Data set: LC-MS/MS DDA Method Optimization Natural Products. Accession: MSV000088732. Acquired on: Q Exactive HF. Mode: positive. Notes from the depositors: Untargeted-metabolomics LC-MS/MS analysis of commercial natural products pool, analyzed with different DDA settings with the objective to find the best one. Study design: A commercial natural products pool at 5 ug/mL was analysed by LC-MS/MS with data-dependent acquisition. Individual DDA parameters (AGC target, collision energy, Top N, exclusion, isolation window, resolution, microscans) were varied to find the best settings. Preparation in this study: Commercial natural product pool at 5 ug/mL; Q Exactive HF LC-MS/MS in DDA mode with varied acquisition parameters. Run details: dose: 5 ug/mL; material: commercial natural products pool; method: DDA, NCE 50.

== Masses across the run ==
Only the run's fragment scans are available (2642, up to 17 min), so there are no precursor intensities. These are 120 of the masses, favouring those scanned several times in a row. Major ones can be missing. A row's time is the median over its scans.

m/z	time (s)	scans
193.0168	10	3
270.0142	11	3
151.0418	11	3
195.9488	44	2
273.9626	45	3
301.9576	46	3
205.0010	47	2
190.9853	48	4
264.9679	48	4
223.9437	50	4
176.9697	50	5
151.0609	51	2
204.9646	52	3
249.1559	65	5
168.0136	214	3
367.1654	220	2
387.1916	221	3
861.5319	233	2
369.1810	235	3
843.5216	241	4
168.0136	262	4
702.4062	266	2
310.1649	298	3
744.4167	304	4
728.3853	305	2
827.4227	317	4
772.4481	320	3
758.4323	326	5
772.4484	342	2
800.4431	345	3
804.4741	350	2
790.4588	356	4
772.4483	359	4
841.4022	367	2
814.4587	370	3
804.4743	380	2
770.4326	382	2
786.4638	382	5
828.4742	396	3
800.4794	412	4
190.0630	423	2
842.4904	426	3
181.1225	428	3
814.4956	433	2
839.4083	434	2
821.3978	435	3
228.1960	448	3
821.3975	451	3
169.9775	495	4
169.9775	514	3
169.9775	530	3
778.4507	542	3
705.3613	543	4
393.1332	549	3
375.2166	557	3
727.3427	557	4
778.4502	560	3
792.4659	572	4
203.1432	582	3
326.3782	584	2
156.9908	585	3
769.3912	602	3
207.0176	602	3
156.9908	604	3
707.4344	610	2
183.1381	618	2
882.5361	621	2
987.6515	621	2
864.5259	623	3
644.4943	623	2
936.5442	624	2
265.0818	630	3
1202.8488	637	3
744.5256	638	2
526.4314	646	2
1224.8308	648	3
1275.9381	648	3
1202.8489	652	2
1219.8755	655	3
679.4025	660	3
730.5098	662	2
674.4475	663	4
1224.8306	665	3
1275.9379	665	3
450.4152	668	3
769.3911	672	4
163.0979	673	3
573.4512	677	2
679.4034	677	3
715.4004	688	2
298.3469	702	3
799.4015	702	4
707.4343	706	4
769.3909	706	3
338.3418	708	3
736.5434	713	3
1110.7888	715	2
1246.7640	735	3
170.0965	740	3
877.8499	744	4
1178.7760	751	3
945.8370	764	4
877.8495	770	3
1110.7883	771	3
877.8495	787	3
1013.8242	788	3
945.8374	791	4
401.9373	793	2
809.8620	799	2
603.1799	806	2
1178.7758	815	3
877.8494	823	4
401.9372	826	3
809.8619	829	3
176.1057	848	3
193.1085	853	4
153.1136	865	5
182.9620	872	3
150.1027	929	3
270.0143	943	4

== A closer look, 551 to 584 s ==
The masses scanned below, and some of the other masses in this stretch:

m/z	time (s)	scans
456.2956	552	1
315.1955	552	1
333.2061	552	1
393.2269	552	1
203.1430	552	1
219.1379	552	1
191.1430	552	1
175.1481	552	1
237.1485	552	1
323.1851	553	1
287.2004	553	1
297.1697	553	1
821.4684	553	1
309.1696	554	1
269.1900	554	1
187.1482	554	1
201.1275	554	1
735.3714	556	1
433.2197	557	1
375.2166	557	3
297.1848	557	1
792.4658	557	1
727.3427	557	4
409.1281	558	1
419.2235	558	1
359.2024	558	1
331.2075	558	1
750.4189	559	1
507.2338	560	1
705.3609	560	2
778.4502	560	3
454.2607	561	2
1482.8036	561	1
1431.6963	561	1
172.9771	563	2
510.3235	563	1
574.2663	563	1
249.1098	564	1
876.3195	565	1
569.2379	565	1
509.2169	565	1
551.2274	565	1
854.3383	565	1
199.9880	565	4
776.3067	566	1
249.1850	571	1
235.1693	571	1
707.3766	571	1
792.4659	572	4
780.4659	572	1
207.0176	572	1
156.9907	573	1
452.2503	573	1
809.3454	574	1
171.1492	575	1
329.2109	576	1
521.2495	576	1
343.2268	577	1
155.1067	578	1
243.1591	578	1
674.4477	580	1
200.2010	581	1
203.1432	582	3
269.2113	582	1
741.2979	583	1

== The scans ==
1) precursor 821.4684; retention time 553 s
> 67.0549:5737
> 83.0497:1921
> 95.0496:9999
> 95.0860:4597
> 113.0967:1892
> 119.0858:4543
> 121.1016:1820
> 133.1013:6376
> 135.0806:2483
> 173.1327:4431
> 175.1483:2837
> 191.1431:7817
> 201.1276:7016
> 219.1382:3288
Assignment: Ion formula C44H69O14+; adduct and structure open. Estimated probability 1.00. Likely class: Prenol lipids.
Peak assignments: 219.1382: C14H19O2+; 201.1276: C14H17O+; 191.1431: C13H19O+; 175.1483: C13H19+; 173.1327: C13H17+; 135.0806: C9H11O+; 133.1013: C10H13+; 121.1016: C9H13+; 119.0858: C9H11+; 113.0967: C7H13O+; 95.0860: C7H11+; 95.0496: C6H7O+; 83.0497: C5H7O+; 67.0549: C5H7+

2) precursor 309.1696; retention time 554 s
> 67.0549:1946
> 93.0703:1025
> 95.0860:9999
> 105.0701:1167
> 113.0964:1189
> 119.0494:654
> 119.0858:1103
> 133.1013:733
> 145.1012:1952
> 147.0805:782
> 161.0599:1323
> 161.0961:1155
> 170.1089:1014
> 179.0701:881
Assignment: Ion C17H25O5+, likely [M+H]+ of C17H24O5; structure open. Estimated probability 0.75.
Peak assignments: 179.0701: C10H11O3+ (loss of C7H14O2); 170.1089: C13H14+•; 161.0961: C11H13O+ (loss of C6H12O4); 161.0599: C10H9O2+ (loss of C7H16O3); 147.0805: C10H11O+ (loss of C7H14O4); 145.1012: C11H13+ (loss of C6H12O5); 133.1013: C10H13+ (loss of C7H12O5); 119.0858: C9H11+ (loss of C8H14O5); 119.0494: C8H7O+ (loss of C9H18O4); 113.0964: C7H13O+ (loss of C10H12O4); 105.0701: C8H9+; 95.0860: C7H11+; 93.0703: C7H9+; 67.0549: C5H7+

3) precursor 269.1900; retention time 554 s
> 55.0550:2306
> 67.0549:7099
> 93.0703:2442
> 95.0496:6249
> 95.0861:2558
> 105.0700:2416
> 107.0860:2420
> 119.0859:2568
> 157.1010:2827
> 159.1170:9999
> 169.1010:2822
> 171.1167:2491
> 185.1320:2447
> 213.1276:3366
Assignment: Ion formula C19H25O+; adduct and structure open. Estimated probability 1.00.
Peak assignments: 213.1276: C15H17O+ (loss of C4H8); 185.1320: C14H17+ (loss of C5H8O); 171.1167: C13H15+ (loss of C6H10O); 169.1010: C13H13+ (loss of C6H12O); 159.1170: C12H15+ (loss of C7H10O); 157.1010: C12H13+ (loss of C7H12O); 119.0859: C9H11+ (loss of C10H14O); 107.0860: C8H11+ (loss of C11H14O); 105.0700: C8H9+ (loss of C11H16O); 95.0861: C7H11+ (loss of C12H14O); 95.0496: C6H7O+ (loss of C13H18); 93.0703: C7H9+ (loss of C12H16O); 67.0549: C5H7+; 55.0550: C4H7+

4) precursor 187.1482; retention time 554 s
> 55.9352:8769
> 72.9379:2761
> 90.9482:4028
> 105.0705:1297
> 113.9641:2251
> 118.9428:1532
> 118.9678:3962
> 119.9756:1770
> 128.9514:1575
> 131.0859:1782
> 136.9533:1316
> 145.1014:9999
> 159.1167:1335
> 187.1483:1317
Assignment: Best ion formula, uncertain: C14H19+. A better scan would help confirm this. Much of the strong signal is not assigned to this ion.

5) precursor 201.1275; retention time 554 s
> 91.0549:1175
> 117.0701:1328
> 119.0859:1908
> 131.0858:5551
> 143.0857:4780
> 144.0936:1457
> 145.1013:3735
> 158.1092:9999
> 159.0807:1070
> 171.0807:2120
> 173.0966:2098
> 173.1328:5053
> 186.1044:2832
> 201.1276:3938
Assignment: Ion formula C14H17O+; adduct and structure open. Estimated probability 1.00.
Peak assignments: 201.1276: precursor; 186.1044: C13H14O+•; 173.1328: C13H17+ (loss of CO); 173.0966: C12H13O+ (loss of C2H4); 171.0807: C12H11O+ (loss of C2H6); 159.0807: C11H11O+ (loss of C3H6); 158.1092: C12H14+•; 145.1013: C11H13+ (loss of C3H4O); 144.0936: C11H12+•; 143.0857: C11H11+ (loss of C3H6O); 131.0858: C10H11+ (loss of C4H6O); 119.0859: C9H11+ (loss of C5H6O); 117.0701: C9H9+ (loss of C5H8O); 91.0549: C7H7+ (loss of C7H10O)

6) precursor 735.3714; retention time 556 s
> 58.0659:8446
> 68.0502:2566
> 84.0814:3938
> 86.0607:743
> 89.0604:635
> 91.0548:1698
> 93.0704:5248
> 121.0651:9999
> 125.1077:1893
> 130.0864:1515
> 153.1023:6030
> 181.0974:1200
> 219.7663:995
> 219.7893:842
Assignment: Ion C38H51N6O9+, likely [M+H]+ of C38H50N6O9; structure open. Estimated probability 0.90. Likely class: Peptidomimetics.
Peak assignments: 181.0974: C9H13N2O2+; 153.1023: C8H13N2O+; 130.0864: C6H12NO2+; 125.1077: C7H13N2+; 121.0651: C8H9O+; 93.0704: C7H9+; 91.0548: C7H7+; 86.0607: C4H8NO+; 84.0814: C5H10N+; 68.0502: C4H6N+; 58.0659: C3H8N+

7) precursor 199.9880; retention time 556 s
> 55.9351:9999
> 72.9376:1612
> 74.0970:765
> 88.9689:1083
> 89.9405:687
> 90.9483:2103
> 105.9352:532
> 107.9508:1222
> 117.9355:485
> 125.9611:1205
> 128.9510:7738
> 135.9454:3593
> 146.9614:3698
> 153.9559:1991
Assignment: Likely inorganic or metal-containing ion. Estimated probability 0.80.

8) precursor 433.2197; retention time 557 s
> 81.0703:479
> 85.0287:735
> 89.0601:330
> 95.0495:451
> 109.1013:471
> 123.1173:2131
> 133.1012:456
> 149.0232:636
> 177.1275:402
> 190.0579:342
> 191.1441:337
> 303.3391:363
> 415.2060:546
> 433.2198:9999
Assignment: Tentatively Forskolin, C=CC1(C)CC(=O)C2(O)C(C)(O1)C(OC(C)=O)C(O)C1C(C)(C)CCC(O)C12C or a related isomer (C22H34O7, [M+Na]+). Estimated probability 0.57. Likely class: Prenol lipids.
Peak assignments: 433.2198: precursor; 191.1441: C13H19O+; 177.1275: C12H17O+; 149.0232: C8H5O3+; 133.1012: C10H13+; 123.1173: C9H15+; 109.1013: C8H13+; 95.0495: C6H7O+; 89.0601: C4H9O2+; 85.0287: C4H5O2+; 81.0703: C6H9+
Chance of each structure for C22H34O7 [M+Na]+: 0.23 Forskolin, C=CC1(C)CC(=O)C2(O)C(C)(O1)C(OC(C)=O)C(O)C1C(C)(C)CCC(O)C12C; 0.15 Isoforskolin, C=CC1(C)CC(=O)C2(O)C(C)(O1)C(O)C(OC(C)=O)C1C(C)(C)CCC(O)C12C; 0.62 something else

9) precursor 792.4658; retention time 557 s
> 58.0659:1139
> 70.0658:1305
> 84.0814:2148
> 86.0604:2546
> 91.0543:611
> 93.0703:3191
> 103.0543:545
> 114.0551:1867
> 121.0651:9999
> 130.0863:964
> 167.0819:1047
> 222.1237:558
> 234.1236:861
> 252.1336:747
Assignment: Best ion formula, uncertain: C42H62N7O8+. Estimated probability 0.52.
Peak assignments: 234.1236: C12H16N3O2+; 222.1237: C11H16N3O2+; 167.0819: C8H11N2O2+; 130.0863: C6H12NO2+; 121.0651: C8H9O+; 114.0551: C5H8NO2+; 103.0543: C8H7+; 93.0703: C7H9+; 91.0543: C7H7+; 86.0604: C4H8NO+; 84.0814: C5H10N+; 70.0658: C4H8N+; 58.0659: C3H8N+

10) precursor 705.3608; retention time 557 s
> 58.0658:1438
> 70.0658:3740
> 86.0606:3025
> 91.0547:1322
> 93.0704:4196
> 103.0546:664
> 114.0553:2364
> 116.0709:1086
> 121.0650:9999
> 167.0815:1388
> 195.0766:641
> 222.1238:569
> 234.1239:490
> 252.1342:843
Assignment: Tentatively Antibiotic A-54556B, CC=CC=CC=CC(=O)NC(Cc1ccccc1)C(=O)NC1COC(=O)C2CCCN2C(=O)C(C)NC(=O)C(C)N(C)C(=O)C2CCCN2C1=O or a related isomer (C37H48N6O8, [M+H]+). Estimated probability 0.54.
Peak assignments: 252.1342: C12H18N3O3+; 234.1239: C12H16N3O2+; 222.1238: C11H16N3O2+; 195.0766: C9H11N2O3+; 167.0815: C8H11N2O2+; 121.0650: C8H9O+; 116.0709: C5H10NO2+; 114.0553: C5H8NO2+; 103.0546: C8H7+; 93.0704: C7H9+; 91.0547: C7H7+; 86.0606: C4H8NO+; 70.0658: C4H8N+; 58.0658: C3H8N+

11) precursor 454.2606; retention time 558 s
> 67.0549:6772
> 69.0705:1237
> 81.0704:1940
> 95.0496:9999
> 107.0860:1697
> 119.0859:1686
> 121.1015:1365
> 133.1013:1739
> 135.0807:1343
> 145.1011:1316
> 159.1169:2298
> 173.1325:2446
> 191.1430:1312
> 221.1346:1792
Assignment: Small ions: 173.1325 C13H17+, 159.1169 C12H15+, 145.1011 C11H13+, 135.0807 C9H11O+, 133.1013 C10H13+, 121.1015 C9H13+, 119.0859 C9H11+, 107.0860 C8H11+, 95.0496 C6H7O+, 81.0704 C6H9+, 69.0705 C5H9+, 67.0549 C5H7+. No confident formula. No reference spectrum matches.

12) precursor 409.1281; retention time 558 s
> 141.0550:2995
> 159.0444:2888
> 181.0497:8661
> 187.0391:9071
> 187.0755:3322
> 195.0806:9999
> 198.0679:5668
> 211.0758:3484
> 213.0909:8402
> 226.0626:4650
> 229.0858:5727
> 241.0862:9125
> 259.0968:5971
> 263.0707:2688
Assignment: Precursor ion composition C23H21O7+; no structure assigned.
Peak assignments: 263.0707: C17H11O3+ (loss of C6H10O4); 259.0968: C15H15O4+ (loss of C8H6O3); 241.0862: C15H13O3+ (loss of C8H8O4); 229.0858: C14H13O3+ (loss of C9H8O4); 226.0626: C14H10O3+•; 213.0909: C14H13O2+ (loss of C9H8O5); 211.0758: C14H11O2+ (loss of C9H10O5); 198.0679: C13H10O2+•; 195.0806: C14H11O+; 187.0755: C12H11O2+; 187.0391: C11H7O3+; 181.0497: C9H9O4+; 159.0444: C10H7O2+; 141.0550: C7H9O3+

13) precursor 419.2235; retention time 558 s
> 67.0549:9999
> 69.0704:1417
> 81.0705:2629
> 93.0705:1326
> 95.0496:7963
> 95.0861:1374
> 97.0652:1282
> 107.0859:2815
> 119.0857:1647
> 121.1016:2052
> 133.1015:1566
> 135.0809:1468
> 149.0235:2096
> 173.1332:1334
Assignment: Small ions: 173.1332 C13H17+, 135.0809 C9H11O+, 133.1015 C10H13+, 121.1016 C9H13+, 119.0857 C9H11+, 107.0859 C8H11+, 97.0652 C6H9O+, 95.0861 C7H11+, 95.0496 C6H7O+, 93.0705 C7H9+, 81.0705 C6H9+, 69.0704 C5H9+, 67.0549 C5H7+. No confident formula. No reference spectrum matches.

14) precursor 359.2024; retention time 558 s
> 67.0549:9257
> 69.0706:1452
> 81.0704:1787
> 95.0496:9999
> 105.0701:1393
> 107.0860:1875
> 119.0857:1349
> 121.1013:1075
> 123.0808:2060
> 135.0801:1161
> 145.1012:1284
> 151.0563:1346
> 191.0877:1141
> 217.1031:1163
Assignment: Small ions: 145.1012 C11H13+, 123.0808 C8H11O+, 121.1013 C9H13+, 119.0857 C9H11+, 107.0860 C8H11+, 105.0701 C8H9+, 95.0496 C6H7O+, 81.0704 C6H9+, 69.0706 C5H9+, 67.0549 C5H7+. No confident formula. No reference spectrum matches.

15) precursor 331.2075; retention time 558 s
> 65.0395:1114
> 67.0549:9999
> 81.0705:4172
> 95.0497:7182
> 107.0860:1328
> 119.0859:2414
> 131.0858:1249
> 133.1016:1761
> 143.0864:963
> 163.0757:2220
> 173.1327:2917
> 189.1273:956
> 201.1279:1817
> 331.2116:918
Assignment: Small ions: 173.1327 C13H17+, 133.1016 C10H13+, 131.0858 C10H11+, 119.0859 C9H11+, 107.0860 C8H11+, 95.0497 C6H7O+, 81.0705 C6H9+, 67.0549 C5H7+. No confident formula. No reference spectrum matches.

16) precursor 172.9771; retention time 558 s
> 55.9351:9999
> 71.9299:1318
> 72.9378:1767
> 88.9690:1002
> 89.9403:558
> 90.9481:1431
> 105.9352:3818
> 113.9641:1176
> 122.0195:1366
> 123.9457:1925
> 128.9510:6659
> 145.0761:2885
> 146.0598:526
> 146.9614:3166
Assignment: Likely inorganic or metal-containing ion. Estimated probability 0.80.

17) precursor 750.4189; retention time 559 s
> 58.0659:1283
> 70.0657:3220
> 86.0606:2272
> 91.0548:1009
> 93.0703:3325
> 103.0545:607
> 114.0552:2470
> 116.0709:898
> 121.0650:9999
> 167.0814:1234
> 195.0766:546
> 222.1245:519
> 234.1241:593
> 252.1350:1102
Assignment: Best ion formula, uncertain: C39H56N7O8+. Estimated probability 0.69.
Peak assignments: 252.1350: C12H18N3O3+; 234.1241: C12H16N3O2+; 222.1245: C11H16N3O2+; 195.0766: C9H11N2O3+; 167.0814: C8H11N2O2+; 121.0650: C8H9O+; 116.0709: C5H10NO2+; 114.0552: C5H8NO2+; 103.0545: C8H7+; 93.0703: C7H9+; 91.0548: C7H7+; 86.0606: C4H8NO+; 70.0657: C4H8N+; 58.0659: C3H8N+

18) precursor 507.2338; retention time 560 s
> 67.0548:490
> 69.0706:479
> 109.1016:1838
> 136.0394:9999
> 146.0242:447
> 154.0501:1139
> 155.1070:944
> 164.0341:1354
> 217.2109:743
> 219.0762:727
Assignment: Ion formula C25H35N2O9+; adduct and structure open. Estimated probability 1.00. Likely class: Benzene and substituted derivatives.
Peak assignments: 219.0762: C11H11N2O3+; 164.0341: C8H6NO3+; 155.1070: C9H15O2+; 154.0501: C7H8NO3+; 136.0394: C7H6NO2+; 109.1016: C8H13+; 69.0706: C5H9+; 67.0548: C5H7+

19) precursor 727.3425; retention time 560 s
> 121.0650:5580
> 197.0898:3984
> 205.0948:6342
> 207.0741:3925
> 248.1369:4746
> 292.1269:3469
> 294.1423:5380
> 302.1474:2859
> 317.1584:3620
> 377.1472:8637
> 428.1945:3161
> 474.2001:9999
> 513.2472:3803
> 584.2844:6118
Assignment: Comes out with scan 10, and the two masses fit one molecule, C37H48N6O8, as [M+H]+ there and [M+Na]+ here. Tentatively Antibiotic A-54556B, CC=CC=CC=CC(=O)NC(Cc1ccccc1)C(=O)NC1COC(=O)C2CCCN2C(=O)C(C)NC(=O)C(C)N(C)C(=O)C2CCCN2C1=O or a related isomer (C37H48N6O8, [M+Na]+). Estimated probability 0.63. Likely class: Peptidomimetics.
Peak assignments: 584.2844: C31H39N5NaO5+ (loss of C6H9NO3); 292.1269: C12H19N3NaO4+; 207.0741: C8H12N2NaO3+; 205.0948: C9H14N2NaO2+; 197.0898: C7H14N2NaO3+; 121.0650: C8H9O+

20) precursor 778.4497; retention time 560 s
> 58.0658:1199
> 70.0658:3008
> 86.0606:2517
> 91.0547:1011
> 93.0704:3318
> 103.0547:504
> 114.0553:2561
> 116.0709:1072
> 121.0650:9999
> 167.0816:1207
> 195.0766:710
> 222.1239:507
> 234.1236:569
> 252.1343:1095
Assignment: Small ions: 167.0816 C8H11N2O2+, 121.0650 C8H9O+, 116.0709 C5H10NO2+, 114.0553 C5H8NO2+, 103.0547 C8H7+, 93.0704 C7H9+, 91.0547 C7H7+, 86.0606 C4H8NO+, 70.0658 C4H8N+. No confident formula. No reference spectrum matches.

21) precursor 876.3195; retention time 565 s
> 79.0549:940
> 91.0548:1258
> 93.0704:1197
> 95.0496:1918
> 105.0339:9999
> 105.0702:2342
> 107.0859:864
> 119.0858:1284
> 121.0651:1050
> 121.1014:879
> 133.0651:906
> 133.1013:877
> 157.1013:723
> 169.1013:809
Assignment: Paclitaxel, CC(=O)OC1C(=O)C2(C)C(O)CC3OCC3(OC(C)=O)C2C(OC(=O)c2ccccc2)C2(O)CC(OC(=O)C(O)C(NC(=O)c3ccccc3)c3ccccc3)C(C)=C1C2(C)C or a close isomer (C47H51NO14, [M+Na]+). Estimated probability 0.99. Likely class: Prenol lipids.
Peak assignments: 169.1013: C13H13+; 157.1013: C12H13+; 133.1013: C10H13+; 133.0651: C9H9O+; 121.1014: C9H13+; 121.0651: C8H9O+; 119.0858: C9H11+; 107.0859: C8H11+; 105.0702: C8H9+; 105.0339: C7H5O+; 95.0496: C6H7O+; 93.0704: C7H9+; 91.0548: C7H7+; 79.0549: C6H7+
Chance of each structure for C47H51NO14 [M+Na]+: 0.45 Paclitaxel, CC(=O)OC1C(=O)C2(C)C(O)CC3OCC3(OC(C)=O)C2C(OC(=O)c2ccccc2)C2(O)CC(OC(=O)C(O)C(NC(=O)c3ccccc3)c3ccccc3)C(C)=C1C2(C)C; 0.07 CC(=O)OC1CC2OCC2(OC(C)=O)C2C(OC(=O)c3ccccc3)C3(O)CC(OC(=O)C(O)C(NC(=O)c4ccccc4)c4ccccc4)C(C)=C(C(O)C(=O)C12C)C3(C)C; 0.06 CC(=O)OC1C(=O)C2(C)C(O)CC3OCC3(OC(C)=O)C2C(O)C2(O)CC(OC(=O)C(OC(=O)c3ccccc3)C(NC(=O)c3ccccc3)c3ccccc3)C(C)=C1C2(C)C; 0.05 CC(=O)OC1C(=O)C2(C)C(O)CC3OCC3(OC(C)=O)C2C(OC(=O)c2ccccc2)C2(O)C(OC(=O)C(O)C(NC(=O)c3ccccc3)c3ccccc3)CC(C)=C1C2(C)C; 0.05 CC(=O)OC1C2=C(C)C(OC(=O)C(O)C(NC(=O)c3ccccc3)c3ccccc3)CC3(O)C2(C)CC3(OC(=O)c2ccccc2)C2C3(OC(C)=O)COC3CC(O)C2(C)C1O; 0.32 something else

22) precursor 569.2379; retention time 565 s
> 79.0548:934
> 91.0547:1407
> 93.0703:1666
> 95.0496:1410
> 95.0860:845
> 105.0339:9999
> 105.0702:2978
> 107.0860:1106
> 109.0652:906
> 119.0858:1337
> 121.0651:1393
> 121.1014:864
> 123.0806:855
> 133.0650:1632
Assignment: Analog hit: Baccatin III | CC(=O)OC1=C2C(C)C(O)CC(O)(C(OC(=O)c3ccccc3)C3C4(OC(C)=O)COC4CC(O)C3(C)C1=O)C2(C)C | [M+H]+ | delta -18.0106 | -H2O. 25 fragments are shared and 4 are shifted. That gives C31H37O10+. Probably water lost: an anhydro form, or an in-source dehydration ion of the same compound; the site is not known. The scaffold is a hypothesis.
Peak assignments: 133.0650: C9H9O+; 123.0806: C8H11O+; 121.1014: C9H13+; 121.0651: C8H9O+; 119.0858: C9H11+; 109.0652: C7H9O+; 107.0860: C8H11+; 105.0702: C8H9+; 105.0339: C7H5O+; 95.0860: C7H11+; 95.0496: C6H7O+; 93.0703: C7H9+; 91.0547: C7H7+; 79.0548: C6H7+

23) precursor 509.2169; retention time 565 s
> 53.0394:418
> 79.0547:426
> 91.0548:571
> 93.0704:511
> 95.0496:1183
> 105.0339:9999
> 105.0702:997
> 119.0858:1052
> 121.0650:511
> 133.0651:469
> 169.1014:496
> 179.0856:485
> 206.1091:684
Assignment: Ion formula C29H33O8+; adduct and structure open. Estimated probability 0.99.
Peak assignments: 179.0856: C14H11+; 169.1014: C13H13+; 133.0651: C9H9O+; 121.0650: C8H9O+; 119.0858: C9H11+; 105.0702: C8H9+; 105.0339: C7H5O+; 95.0496: C6H7O+; 93.0704: C7H9+; 91.0548: C7H7+; 79.0547: C6H7+; 53.0394: C4H5+

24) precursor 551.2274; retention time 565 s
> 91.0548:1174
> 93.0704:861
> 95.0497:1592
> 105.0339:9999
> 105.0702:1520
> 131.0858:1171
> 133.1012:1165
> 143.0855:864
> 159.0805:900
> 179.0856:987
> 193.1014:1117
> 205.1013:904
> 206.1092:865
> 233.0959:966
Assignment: Ion formula C31H35O9+; adduct and structure open. Estimated probability 0.98.
Peak assignments: 233.0959: C17H13O+; 205.1013: C16H13+; 193.1014: C15H13+; 179.0856: C14H11+; 159.0805: C11H11O+; 143.0855: C11H11+; 133.1012: C10H13+; 131.0858: C10H11+; 105.0702: C8H9+; 105.0339: C7H5O+; 95.0497: C6H7O+; 93.0704: C7H9+; 91.0548: C7H7+
Chance of each structure: 0.26 Baccatin III, CC(=O)OC1C(=O)C2(C)C(O)CC3OCC3(OC(C)=O)C2C(OC(=O)c2ccccc2)C2(O)CC(O)C(C)=C1C2(C)C as [M+H-2H2O]+; 0.06 C=C1C(=O)C=CC2(C)C(OC(C)=O)C(OC(=O)c3ccccc3)C3=C(C)C(=O)CC3(C(C)(C)O)C(OC(C)=O)C12 as [M+H]+; 0.68 something else

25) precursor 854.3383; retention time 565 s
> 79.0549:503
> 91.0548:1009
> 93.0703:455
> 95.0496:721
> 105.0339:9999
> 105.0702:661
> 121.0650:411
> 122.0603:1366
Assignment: Appears at about the same time as scan 21, and together they fit one molecule, C47H51NO14, as [M+Na]+ there and [M+H]+ here. Paclitaxel, C47H51NO14, [M+H]+, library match (level 2). SMILES CC(=O)OC1C(=O)C2(C)C(O)CC3OCC3(OC(C)=O)C2C(OC(=O)c2ccccc2)C2(O)CC(OC(=O)C(O)C(NC(=O)c3ccccc3)c3ccccc3)C(C)=C1C2(C)C. Compound class: Prenol lipids.
Peak assignments: 122.0603: C7H8NO+; 121.0650: C8H9O+; 105.0702: C8H9+; 105.0339: C7H5O+ benzoyl; 95.0496: C6H7O+; 93.0703: C7H9+; 91.0548: C7H7+ benzyl/tropylium; 79.0549: C6H7+

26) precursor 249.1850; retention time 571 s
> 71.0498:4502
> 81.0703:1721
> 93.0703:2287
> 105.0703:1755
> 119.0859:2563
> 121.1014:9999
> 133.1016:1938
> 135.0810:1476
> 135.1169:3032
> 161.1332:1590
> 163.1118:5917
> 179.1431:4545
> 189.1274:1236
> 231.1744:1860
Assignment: Ion C16H25O2+, likely [M+H]+ of C16H24O2; structure open. Estimated probability 0.90.
Peak assignments: 231.1744: C16H23O+ (loss of H2O); 189.1274: C13H17O+ (loss of C3H8O); 179.1431: C12H19O+ (loss of C4H6O); 163.1118: C11H15O+ (loss of C5H10O); 161.1332: C12H17+ (loss of C4H8O2); 135.1169: C10H15+ (loss of C6H10O2); 135.0810: C9H11O+ (loss of C7H14O); 133.1016: C10H13+ (loss of C6H12O2); 121.1014: C9H13+ (loss of C7H12O2); 119.0859: C9H11+ (loss of C7H14O2); 105.0703: C8H9+ (loss of C8H16O2); 93.0703: C7H9+ (loss of C9H16O2); 81.0703: C6H9+ (loss of C10H16O2); 71.0498: C4H7O+ (loss of C12H18O)

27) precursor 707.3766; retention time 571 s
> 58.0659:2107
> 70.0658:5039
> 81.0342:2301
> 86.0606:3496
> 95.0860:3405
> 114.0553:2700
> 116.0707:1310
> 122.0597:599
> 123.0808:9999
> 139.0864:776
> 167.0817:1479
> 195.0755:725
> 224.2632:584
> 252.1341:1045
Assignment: Ion formula C37H51N6O8+; adduct and structure open. Estimated probability 0.96. Likely class: Peptidomimetics.
Peak assignments: 252.1341: C12H18N3O3+; 167.0817: C8H11N2O2+; 139.0864: C7H11N2O+; 123.0808: C8H11O+; 122.0597: C7H8NO+; 116.0707: C5H10NO2+; 114.0553: C5H8NO2+; 95.0860: C7H11+; 86.0606: C4H8NO+; 81.0342: C5H5O+; 70.0658: C4H8N+; 58.0659: C3H8N+

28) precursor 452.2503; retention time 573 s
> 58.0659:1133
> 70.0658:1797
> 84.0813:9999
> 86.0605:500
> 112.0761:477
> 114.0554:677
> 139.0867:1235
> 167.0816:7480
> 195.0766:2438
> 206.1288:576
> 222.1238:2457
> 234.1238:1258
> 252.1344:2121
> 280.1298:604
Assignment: Ion formula C21H34N5O6+; adduct and structure open. Estimated probability 0.99.
Peak assignments: 280.1298: C13H18N3O4+ (loss of C8H16N2O2); 252.1344: C12H18N3O3+; 234.1238: C12H16N3O2+; 222.1238: C11H16N3O2+; 206.1288: C11H16N3O+; 195.0766: C9H11N2O3+; 167.0816: C8H11N2O2+; 139.0867: C7H11N2O+; 114.0554: C5H8NO2+; 112.0761: C6H10NO+; 86.0605: C4H8NO+; 84.0813: C5H10N+; 70.0658: C4H8N+; 58.0659: C3H8N+

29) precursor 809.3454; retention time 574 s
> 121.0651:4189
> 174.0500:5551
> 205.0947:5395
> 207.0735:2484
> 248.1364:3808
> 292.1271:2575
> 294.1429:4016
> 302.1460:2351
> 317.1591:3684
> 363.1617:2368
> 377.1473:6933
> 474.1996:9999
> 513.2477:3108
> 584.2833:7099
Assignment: Small ions: 121.0651 C8H9O+. No confident formula. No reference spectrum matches.

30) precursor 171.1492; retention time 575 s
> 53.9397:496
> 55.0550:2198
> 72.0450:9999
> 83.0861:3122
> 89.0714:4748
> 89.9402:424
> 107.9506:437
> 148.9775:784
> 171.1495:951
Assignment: Ion C9H19N2O+, likely [M+H]+ of C9H18N2O; structure open. Estimated probability 0.92.
Peak assignments: 171.1495: precursor; 89.0714: C3H9N2O+ (loss of C6H10); 83.0861: C6H11+ (loss of C3H8N2O); 72.0450: C3H6NO+ (loss of C6H13N); 55.0550: C4H7+ (loss of C5H12N2O)
Chance of each structure for C9H18N2O [M+H]+: 0.37 3-Cyclohexyl-1,1-dimethylurea, CN(C)C(=O)NC1CCCCC1; 0.63 something else

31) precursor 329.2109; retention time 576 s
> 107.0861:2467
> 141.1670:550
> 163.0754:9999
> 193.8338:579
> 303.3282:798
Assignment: Ion formula C21H29O3+; adduct and structure open. Estimated probability 0.97.
Peak assignments: 163.0754: C10H11O2+ (loss of C11H18O); 107.0861: C8H11+

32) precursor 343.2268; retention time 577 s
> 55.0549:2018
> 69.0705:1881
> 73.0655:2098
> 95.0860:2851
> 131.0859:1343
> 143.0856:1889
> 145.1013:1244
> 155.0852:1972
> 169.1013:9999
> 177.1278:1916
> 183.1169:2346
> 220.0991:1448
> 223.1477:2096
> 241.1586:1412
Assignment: Ion formula C22H31O3+; adduct and structure open. Estimated probability 1.00.
Peak assignments: 241.1586: C17H21O+ (loss of C5H10O2); 223.1477: C17H19+ (loss of C5H12O3); 183.1169: C14H15+ (loss of C8H16O3); 177.1278: C12H17O+ (loss of C10H14O2); 169.1013: C13H13+ (loss of C9H18O3); 155.0852: C12H11+ (loss of C10H20O3); 145.1013: C11H13+ (loss of C11H18O3); 143.0856: C11H11+; 131.0859: C10H11+; 95.0860: C7H11+; 73.0655: C4H9O+; 69.0705: C5H9+; 55.0549: C4H7+

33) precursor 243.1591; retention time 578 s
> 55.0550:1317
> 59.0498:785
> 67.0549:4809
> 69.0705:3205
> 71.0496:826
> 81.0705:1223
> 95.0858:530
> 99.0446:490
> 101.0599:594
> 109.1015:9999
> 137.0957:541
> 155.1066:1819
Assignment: Ion C13H23O4+, likely [M+H]+ of C13H22O4; structure open. Estimated probability 0.93.
Peak assignments: 155.1066: C9H15O2+ (loss of C4H8O2); 137.0957: C9H13O+ (loss of C4H10O3); 109.1015: C8H13+ (loss of C5H10O4); 101.0599: C5H9O2+ (loss of C8H14O2); 99.0446: C5H7O2+ (loss of C8H16O2); 95.0858: C7H11+ (loss of C6H12O4); 81.0705: C6H9+ (loss of C7H14O4); 71.0496: C4H7O+ (loss of C9H16O3); 69.0705: C5H9+ (loss of C8H14O4); 67.0549: C5H7+ (loss of C8H16O4); 59.0498: C3H7O+ (loss of C10H16O3); 55.0550: C4H7+ (loss of C9H16O4)
Chance of each structure for C13H22O4 [M+H]+: 0.25 (4-butyl-2-methyl-5-oxooxolan-3-yl) 2-methylpropanoate, CCCCC1C(=O)OC(C)C1OC(=O)C(C)C; 0.75 something else

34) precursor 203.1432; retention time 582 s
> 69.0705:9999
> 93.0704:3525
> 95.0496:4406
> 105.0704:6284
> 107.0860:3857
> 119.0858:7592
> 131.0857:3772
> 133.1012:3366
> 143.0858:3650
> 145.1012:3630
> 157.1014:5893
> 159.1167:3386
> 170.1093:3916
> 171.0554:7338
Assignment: Ion formula C14H19O+; adduct and structure open. Estimated probability 1.00.
Peak assignments: 170.1093: C13H14+•; 159.1167: C12H15+ (loss of C2H4O); 157.1014: C12H13+ (loss of C2H6O); 145.1012: C11H13+ (loss of C3H6O); 143.0858: C11H11+ (loss of C3H8O); 133.1012: C10H13+ (loss of C4H6O); 131.0857: C10H11+ (loss of C4H8O); 119.0858: C9H11+ (loss of C5H8O); 107.0860: C8H11+ (loss of C6H8O); 105.0704: C8H9+ (loss of C6H10O); 95.0496: C6H7O+ (loss of C8H12); 93.0704: C7H9+ (loss of C7H10O); 69.0705: C5H9+ (loss of C9H10O)

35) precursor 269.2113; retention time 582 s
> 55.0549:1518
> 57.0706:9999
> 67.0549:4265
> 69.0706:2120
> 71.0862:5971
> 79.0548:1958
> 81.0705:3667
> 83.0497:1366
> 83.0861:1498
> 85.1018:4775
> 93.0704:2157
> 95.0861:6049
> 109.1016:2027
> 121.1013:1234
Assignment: Ion formula C16H29O3+; adduct and structure open. Estimated probability 1.00.
Peak assignments: 121.1013: C9H13+ (loss of C7H16O3); 109.1016: C8H13+ (loss of C8H16O3); 95.0861: C7H11+ (loss of C9H18O3); 93.0704: C7H9+ (loss of C9H20O3); 85.1018: C6H13+ (loss of C10H16O3); 83.0861: C6H11+ (loss of C10H18O3); 83.0497: C5H7O+ (loss of C11H22O2); 81.0705: C6H9+ (loss of C10H20O3); 79.0548: C6H7+ (loss of C10H22O3); 71.0862: C5H11+ (loss of C11H18O3); 69.0706: C5H9+; 67.0549: C5H7+; 57.0706: C4H9+; 55.0549: C4H7+

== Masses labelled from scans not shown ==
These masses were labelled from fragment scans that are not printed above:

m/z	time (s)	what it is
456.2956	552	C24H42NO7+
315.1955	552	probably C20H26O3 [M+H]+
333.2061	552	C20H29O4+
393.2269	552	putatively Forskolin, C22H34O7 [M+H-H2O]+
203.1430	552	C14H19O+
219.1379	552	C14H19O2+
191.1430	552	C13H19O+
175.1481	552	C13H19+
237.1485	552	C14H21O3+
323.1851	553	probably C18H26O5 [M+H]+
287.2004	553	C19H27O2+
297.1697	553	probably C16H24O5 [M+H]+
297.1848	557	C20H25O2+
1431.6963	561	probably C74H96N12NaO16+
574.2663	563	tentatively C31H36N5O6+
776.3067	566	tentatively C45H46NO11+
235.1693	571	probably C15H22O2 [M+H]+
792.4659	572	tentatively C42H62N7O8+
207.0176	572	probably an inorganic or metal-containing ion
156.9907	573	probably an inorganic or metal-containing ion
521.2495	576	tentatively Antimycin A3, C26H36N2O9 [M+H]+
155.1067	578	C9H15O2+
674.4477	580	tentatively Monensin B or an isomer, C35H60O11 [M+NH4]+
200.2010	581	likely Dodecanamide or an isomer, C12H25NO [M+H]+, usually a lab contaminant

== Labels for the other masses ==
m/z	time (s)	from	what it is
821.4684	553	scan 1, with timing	probably [2M+H]+ of the molecule that gives 393.2269 (putatively Forskolin)
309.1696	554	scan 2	probably C17H24O5 [M+H]+
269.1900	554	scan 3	C19H25O+
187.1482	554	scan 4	tentatively C14H19+ (the spectrum may be mixed)
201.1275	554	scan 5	C14H17O+
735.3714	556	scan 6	probably C38H50N6O9 [M+H]+
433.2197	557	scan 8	tentatively Forskolin or an isomer, C22H34O7 [M+Na]+
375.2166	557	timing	probably [M+H-2H2O]+ of the molecule that gives 393.2269 (putatively Forskolin)
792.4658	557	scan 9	tentatively C42H62N7O8+
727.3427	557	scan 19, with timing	probably [M+Na]+ of the molecule that gives 705.3609 (tentatively Antibiotic A-54556B or an isomer)
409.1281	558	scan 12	C23H21O7+
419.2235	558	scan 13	unlabelled
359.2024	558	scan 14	unlabelled
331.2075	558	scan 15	unlabelled
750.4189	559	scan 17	tentatively C39H56N7O8+
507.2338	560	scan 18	C25H35N2O9+
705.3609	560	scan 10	tentatively Antibiotic A-54556B or an isomer, C37H48N6O8 [M+H]+
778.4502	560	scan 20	unlabelled
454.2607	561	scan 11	unlabelled
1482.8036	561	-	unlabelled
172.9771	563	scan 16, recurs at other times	probably an inorganic or metal-containing ion (perhaps background, or a peak's tail)
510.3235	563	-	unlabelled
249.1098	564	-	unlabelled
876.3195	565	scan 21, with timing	probably [M+Na]+ of the molecule that gives 854.3383 (putatively Paclitaxel)
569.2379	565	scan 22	C31H37O10+
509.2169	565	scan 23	C29H33O8+
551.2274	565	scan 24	C31H35O9+
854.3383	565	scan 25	putatively Paclitaxel, C47H51NO14 [M+H]+
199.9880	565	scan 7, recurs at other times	probably an inorganic or metal-containing ion (perhaps background, or a peak's tail)
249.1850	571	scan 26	probably C16H24O2 [M+H]+
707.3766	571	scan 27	C37H51N6O8+
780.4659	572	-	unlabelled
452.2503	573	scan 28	C21H34N5O6+
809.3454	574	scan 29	unlabelled
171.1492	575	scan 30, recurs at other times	probably C9H18N2O [M+H]+ (perhaps background, or a peak's tail)
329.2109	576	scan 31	C21H29O3+
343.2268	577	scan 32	C22H31O3+
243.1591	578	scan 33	probably C13H22O4 [M+H]+
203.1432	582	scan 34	C14H19O+
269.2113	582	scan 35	C16H29O3+
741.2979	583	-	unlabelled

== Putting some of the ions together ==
- At 552 s, 3 masses probably come from one molecule, putatively Forskolin (C22H34O7): 393.2269 [M+H-H2O]+, 375.2166 [M+H-2H2O]+ and 821.4684 [2M+H]+.
- At 560 s, 2 masses probably come from one molecule, tentatively Antibiotic A-54556B or an isomer (C37H48N6O8): 705.3609 [M+H]+ and 727.3427 [M+Na]+.
- At 565 s, 2 masses probably come from one molecule, putatively Paclitaxel (C47H51NO14): 854.3383 [M+H]+ and 876.3195 [M+Na]+.